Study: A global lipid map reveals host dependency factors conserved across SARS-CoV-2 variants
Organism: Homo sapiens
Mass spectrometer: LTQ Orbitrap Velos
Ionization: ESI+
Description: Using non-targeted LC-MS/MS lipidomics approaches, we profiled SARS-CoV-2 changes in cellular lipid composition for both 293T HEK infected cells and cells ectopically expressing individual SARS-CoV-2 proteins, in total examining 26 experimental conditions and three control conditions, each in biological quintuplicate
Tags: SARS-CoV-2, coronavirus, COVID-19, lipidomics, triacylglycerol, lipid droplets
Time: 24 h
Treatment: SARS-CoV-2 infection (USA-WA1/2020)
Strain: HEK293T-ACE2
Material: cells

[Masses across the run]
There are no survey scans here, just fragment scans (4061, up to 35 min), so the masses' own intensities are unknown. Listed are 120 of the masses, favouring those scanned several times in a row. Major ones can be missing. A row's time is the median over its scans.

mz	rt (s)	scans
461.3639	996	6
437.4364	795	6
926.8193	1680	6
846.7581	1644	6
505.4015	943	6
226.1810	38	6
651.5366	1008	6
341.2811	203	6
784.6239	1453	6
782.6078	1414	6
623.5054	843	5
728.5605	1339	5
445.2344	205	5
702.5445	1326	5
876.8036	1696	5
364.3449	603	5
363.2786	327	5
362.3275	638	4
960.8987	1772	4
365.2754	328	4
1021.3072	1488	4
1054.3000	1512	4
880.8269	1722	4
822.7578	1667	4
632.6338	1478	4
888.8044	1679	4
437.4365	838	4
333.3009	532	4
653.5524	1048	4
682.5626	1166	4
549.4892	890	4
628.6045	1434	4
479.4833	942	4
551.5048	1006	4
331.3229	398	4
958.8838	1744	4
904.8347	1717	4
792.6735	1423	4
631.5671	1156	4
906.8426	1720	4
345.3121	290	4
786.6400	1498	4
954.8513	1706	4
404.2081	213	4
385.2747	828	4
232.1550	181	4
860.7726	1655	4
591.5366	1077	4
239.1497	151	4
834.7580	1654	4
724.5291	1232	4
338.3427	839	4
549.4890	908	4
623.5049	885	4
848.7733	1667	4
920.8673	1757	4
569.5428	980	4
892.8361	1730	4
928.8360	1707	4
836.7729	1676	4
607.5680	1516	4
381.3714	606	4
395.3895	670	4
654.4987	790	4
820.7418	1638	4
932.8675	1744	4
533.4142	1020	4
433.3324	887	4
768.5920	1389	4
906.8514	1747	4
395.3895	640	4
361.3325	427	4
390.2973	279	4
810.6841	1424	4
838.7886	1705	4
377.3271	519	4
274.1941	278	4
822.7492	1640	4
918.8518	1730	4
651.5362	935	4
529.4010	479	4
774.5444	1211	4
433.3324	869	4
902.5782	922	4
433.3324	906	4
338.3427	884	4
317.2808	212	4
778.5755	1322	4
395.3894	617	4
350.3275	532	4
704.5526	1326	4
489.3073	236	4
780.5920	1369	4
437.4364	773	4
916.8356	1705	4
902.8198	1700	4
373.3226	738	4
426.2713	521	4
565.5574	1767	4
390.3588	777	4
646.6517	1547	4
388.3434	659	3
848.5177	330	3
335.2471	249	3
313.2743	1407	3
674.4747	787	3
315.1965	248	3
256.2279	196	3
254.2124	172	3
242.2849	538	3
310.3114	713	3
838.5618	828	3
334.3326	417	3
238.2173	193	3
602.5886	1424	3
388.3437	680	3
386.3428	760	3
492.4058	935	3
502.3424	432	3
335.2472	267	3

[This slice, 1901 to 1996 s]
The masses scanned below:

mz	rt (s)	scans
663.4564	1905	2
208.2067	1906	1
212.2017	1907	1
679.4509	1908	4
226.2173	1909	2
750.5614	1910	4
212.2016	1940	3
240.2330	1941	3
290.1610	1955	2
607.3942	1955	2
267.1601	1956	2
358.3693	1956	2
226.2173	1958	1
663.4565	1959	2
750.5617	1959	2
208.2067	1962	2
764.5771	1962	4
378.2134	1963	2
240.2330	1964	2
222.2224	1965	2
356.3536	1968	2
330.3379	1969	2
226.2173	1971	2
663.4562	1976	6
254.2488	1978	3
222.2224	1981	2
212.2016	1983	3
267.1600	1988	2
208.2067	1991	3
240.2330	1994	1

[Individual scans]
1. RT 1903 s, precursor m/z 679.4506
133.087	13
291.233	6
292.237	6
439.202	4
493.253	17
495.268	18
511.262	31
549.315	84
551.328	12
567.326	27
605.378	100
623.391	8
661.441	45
Losses from the precursor: H2O to 661.441. Fragments with one fitting formula: 133.087 C6H13O3+. Ranked ion formulas (unconfirmed): C44H59N2O4+, score 0.19. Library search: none.

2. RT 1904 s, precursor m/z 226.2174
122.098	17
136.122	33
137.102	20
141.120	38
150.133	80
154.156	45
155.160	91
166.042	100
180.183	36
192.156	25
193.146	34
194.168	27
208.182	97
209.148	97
Ion formula probably C14H28NO+. This scan alone may not settle the call. Much of the strong signal is not assigned to this ion.

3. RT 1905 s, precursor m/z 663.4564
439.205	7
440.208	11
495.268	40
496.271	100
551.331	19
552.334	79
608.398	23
[M+H]+ of C42H63O4P, probably Tris(2,4-di-tert-butylphenyl)phosphate, CC(C)(C)c1ccc(OP(=O)(Oc2ccc(C(C)(C)C)cc2C(C)(C)C)Oc2ccc(C(C)(C)C)cc2C(C)(C)C)c(C(C)(C)C)c1.

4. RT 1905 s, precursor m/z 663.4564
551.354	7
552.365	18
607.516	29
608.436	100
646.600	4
[M+H]+ of C42H63O4P, probably Tris(2,4-di-tert-butylphenyl)phosphate, CC(C)(C)c1ccc(OP(=O)(Oc2ccc(C(C)(C)C)cc2C(C)(C)C)Oc2ccc(C(C)(C)C)cc2C(C)(C)C)c(C(C)(C)C)c1. This scan alone may not settle the call.
Structure candidates for C42H63O4P [M+H]+, most likely first:
- Tris(2,4-di-tert-butylphenyl)phosphate, CC(C)(C)c1ccc(OP(=O)(Oc2ccc(C(C)(C)C)cc2C(C)(C)C)Oc2ccc(C(C)(C)C)cc2C(C)(C)C)c(C(C)(C)C)c1, p=77%
- something else, p=23%

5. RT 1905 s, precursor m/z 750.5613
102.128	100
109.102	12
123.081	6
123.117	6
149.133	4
Fragments with one fitting formula: 123.117 C9H15+, 123.081 C8H11O+, 109.102 C8H13+, 102.128 C6H16N+. No confident formula. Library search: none.

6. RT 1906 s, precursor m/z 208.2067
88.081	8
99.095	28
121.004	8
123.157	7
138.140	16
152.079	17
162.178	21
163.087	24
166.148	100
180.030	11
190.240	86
Ion formula probably C14H26N+. Much of the strong signal is not assigned to this ion.

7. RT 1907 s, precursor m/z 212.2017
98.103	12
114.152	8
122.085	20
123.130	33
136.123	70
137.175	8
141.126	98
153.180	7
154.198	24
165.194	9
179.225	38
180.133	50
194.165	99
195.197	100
Ion formula probably C13H26NO+. This scan alone may not settle the call.

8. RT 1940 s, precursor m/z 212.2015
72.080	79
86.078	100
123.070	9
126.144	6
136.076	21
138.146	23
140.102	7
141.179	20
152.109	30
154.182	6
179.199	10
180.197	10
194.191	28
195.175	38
Losses from the precursor: NH3 to 195.175, H2O to 194.191. Ion formula probably C13H26NO+. Much of the strong signal is not assigned to this ion.

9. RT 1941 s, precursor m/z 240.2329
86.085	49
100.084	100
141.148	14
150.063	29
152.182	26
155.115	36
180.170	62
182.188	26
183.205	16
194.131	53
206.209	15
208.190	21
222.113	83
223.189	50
Ion formula probably C15H30NO+. This scan alone may not settle the call. Much of the strong signal is not assigned to this ion.

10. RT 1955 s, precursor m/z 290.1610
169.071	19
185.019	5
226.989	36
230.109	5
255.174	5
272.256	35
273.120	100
The ion is C13H24NO6+. This scan alone may not settle the call.

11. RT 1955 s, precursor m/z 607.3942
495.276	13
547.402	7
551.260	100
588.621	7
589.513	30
Ion formula probably C38H56O4P+. This scan alone may not settle the call. Much of the strong signal is not assigned to this ion.

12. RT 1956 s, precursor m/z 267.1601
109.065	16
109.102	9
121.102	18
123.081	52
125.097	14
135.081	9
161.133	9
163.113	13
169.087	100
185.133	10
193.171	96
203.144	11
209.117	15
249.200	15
Losses from the precursor: CH2O2 + H2O to 203.144, C6H10O4 to 121.102. Ion C15H23O4+, likely [M+H]+ of C15H22O4; structure open.

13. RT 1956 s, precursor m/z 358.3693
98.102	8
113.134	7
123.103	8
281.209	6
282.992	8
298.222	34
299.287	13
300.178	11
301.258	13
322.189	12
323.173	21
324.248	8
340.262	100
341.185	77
Ion formula probably C22H48NO2+. Much of the strong signal is not assigned to this ion.

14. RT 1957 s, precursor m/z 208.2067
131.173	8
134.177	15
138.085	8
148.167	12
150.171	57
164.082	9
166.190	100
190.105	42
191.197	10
The ion is C14H26N+. This scan alone may not settle the call. Much of the strong signal is not assigned to this ion.

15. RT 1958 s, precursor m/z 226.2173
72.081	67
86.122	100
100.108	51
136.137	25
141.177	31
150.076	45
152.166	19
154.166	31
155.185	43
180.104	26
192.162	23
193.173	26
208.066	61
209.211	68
Ion formula probably C14H28NO+. This scan alone may not settle the call. Much of the strong signal is not assigned to this ion.

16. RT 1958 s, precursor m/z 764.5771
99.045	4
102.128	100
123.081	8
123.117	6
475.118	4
Fragments with one fitting formula: 123.117 C9H15+, 123.081 C8H11O+, 102.128 C6H16N+. No confident formula. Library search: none.

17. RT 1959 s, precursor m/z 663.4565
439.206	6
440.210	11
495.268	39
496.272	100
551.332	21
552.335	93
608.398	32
[M+H]+ of C42H63O4P, probably Tris(2,4-di-tert-butylphenyl)phosphate, CC(C)(C)c1ccc(OP(=O)(Oc2ccc(C(C)(C)C)cc2C(C)(C)C)Oc2ccc(C(C)(C)C)cc2C(C)(C)C)c(C(C)(C)C)c1.

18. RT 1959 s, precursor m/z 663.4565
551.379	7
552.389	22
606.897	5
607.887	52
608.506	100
The ion is C42H64O4P+. This scan alone may not settle the call. Much of the strong signal is not assigned to this ion.

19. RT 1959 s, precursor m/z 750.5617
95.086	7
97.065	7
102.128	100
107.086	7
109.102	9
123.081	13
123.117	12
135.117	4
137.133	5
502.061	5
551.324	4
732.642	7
Fragments with one fitting formula: 123.117 C9H15+, 123.081 C8H11O+, 109.102 C8H13+, 107.086 C8H11+, 102.128 C6H16N+. No confident formula. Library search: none.

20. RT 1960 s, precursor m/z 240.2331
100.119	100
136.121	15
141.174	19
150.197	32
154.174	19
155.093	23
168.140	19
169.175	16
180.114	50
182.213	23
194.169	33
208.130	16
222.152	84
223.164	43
The ion is C15H30NO+. This scan alone may not settle the call. Much of the strong signal is not assigned to this ion.

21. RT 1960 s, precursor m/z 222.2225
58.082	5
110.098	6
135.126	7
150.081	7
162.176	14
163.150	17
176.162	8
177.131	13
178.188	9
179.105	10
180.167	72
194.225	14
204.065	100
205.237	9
Ion formula probably C15H28N+. This scan alone may not settle the call. Much of the strong signal is not assigned to this ion.

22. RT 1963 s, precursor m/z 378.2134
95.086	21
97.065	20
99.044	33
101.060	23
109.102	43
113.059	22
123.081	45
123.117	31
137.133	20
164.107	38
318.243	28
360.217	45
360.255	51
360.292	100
Fragments with one fitting formula: 123.117 C9H15+, 123.081 C8H11O+, 109.102 C8H13+, 99.044 C5H7O2+, 95.086 C7H11+. No confident formula. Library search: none.

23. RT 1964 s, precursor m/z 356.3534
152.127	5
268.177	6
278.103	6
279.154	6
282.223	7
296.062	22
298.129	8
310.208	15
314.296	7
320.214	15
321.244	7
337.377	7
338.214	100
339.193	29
Ion formula probably C22H46NO2+. Much of the strong signal is not assigned to this ion.

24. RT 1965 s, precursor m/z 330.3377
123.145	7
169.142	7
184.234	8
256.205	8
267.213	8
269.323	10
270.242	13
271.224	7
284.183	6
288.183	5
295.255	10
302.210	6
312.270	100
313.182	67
Ion formula probably C20H44NO2+. Much of the strong signal is not assigned to this ion.

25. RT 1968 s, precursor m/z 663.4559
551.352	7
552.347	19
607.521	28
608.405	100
The ion is C42H64O4P+. This scan alone may not settle the call. Much of the strong signal is not assigned to this ion.

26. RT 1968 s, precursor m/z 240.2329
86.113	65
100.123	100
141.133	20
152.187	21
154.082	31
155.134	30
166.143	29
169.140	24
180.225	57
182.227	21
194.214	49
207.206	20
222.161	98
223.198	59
Ion formula probably C15H30NO+. Much of the strong signal is not assigned to this ion.

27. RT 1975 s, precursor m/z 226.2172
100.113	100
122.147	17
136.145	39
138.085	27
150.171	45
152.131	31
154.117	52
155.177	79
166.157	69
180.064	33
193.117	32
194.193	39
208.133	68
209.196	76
Ion formula probably C14H28NO+. Much of the strong signal is not assigned to this ion.

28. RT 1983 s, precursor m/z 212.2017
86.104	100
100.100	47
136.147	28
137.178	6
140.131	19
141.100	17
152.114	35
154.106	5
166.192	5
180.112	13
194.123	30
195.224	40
Ion formula probably C13H26NO+. Much of the strong signal is not assigned to this ion.

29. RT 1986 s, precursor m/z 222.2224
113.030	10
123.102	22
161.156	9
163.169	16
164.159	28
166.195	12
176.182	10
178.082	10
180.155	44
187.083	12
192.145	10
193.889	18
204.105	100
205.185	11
Ion formula probably C15H28N+. Much of the strong signal is not assigned to this ion.

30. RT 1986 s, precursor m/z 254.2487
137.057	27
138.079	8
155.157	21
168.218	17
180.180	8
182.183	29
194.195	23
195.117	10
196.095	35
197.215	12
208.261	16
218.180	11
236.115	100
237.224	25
Ion formula probably C16H32NO+. Much of the strong signal is not assigned to this ion.

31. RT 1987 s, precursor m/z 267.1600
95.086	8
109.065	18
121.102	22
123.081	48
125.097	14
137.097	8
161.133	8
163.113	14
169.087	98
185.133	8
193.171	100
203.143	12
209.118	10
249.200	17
Losses from the precursor: CH2O2 + H2O to 203.143, C6H10O4 to 121.102. Ion C15H23O4+, likely [M+H]+ of C15H22O4; structure open.

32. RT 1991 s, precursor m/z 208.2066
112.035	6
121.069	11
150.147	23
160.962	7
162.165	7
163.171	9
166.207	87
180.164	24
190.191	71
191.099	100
Ion formula probably C14H26N+. Much of the strong signal is not assigned to this ion.

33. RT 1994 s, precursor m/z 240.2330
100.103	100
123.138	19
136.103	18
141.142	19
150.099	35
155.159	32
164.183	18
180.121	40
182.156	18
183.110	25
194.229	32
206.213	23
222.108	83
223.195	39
Ion formula probably C15H30NO+. Much of the strong signal is not assigned to this ion.

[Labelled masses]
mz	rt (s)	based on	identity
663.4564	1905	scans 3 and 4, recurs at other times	likely Tris(2,4-di-tert-butylphenyl)phosphate, C42H63O4P [M+H]+, usually a lab contaminant (perhaps background, or a peak's tail)
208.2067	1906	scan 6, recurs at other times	tentatively C14H26N+ (the spectrum may be mixed) (perhaps background, or a peak's tail)
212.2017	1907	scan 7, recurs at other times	tentatively C13H26NO+ (perhaps background, or a peak's tail)
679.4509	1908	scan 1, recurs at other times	unlabelled (perhaps background, or a peak's tail)
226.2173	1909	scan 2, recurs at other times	tentatively C14H28NO+ (the spectrum may be mixed) (perhaps background, or a peak's tail)
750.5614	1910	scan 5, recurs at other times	unlabelled (perhaps background, or a peak's tail)
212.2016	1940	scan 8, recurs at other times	tentatively C13H26NO+ (the spectrum may be mixed) (perhaps background, or a peak's tail)
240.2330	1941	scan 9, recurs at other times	tentatively C15H30NO+ (the spectrum may be mixed) (perhaps background, or a peak's tail)
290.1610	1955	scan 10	probably C13H24NO6+
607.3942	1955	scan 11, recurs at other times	tentatively C38H56O4P+ (the spectrum may be mixed) (perhaps background, or a peak's tail)
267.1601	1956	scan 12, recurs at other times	probably C15H22O4 [M+H]+ (perhaps background, or a peak's tail)
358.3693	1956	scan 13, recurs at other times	tentatively C22H48NO2+ (the spectrum may be mixed) (perhaps background, or a peak's tail)
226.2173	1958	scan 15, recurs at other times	tentatively C14H28NO+ (the spectrum may be mixed) (perhaps background, or a peak's tail)
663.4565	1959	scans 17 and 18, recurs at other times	likely Tris(2,4-di-tert-butylphenyl)phosphate, C42H63O4P [M+H]+, usually a lab contaminant (perhaps background, or a peak's tail)
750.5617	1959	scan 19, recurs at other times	unlabelled (perhaps background, or a peak's tail)
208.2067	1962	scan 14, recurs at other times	probably C14H26N+ (the spectrum may be mixed) (perhaps background, or a peak's tail)
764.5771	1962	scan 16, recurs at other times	unlabelled (perhaps background, or a peak's tail)
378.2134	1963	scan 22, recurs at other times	unlabelled (perhaps background, or a peak's tail)
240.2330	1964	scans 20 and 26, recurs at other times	probably C15H30NO+ (the spectrum may be mixed) (perhaps background, or a peak's tail)
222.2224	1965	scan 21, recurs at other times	tentatively C15H28N+ (the spectrum may be mixed) (perhaps background, or a peak's tail)
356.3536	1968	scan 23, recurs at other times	tentatively C22H46NO2+ (the spectrum may be mixed) (perhaps background, or a peak's tail)
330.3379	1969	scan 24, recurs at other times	tentatively C20H44NO2+ (the spectrum may be mixed) (perhaps background, or a peak's tail)
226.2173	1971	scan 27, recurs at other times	tentatively C14H28NO+ (the spectrum may be mixed) (perhaps background, or a peak's tail)
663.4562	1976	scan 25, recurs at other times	probably C42H64O4P+ (the spectrum may be mixed) (perhaps background, or a peak's tail)
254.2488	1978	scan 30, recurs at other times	tentatively C16H32NO+ (the spectrum may be mixed) (perhaps background, or a peak's tail)
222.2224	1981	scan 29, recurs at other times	tentatively C15H28N+ (the spectrum may be mixed) (perhaps background, or a peak's tail)
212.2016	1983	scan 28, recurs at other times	tentatively C13H26NO+ (the spectrum may be mixed) (perhaps background, or a peak's tail)
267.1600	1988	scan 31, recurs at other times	probably C15H22O4 [M+H]+ (perhaps background, or a peak's tail)
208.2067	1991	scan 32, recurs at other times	tentatively C14H26N+ (the spectrum may be mixed) (perhaps background, or a peak's tail)
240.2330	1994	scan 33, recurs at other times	tentatively C15H30NO+ (the spectrum may be mixed) (perhaps background, or a peak's tail)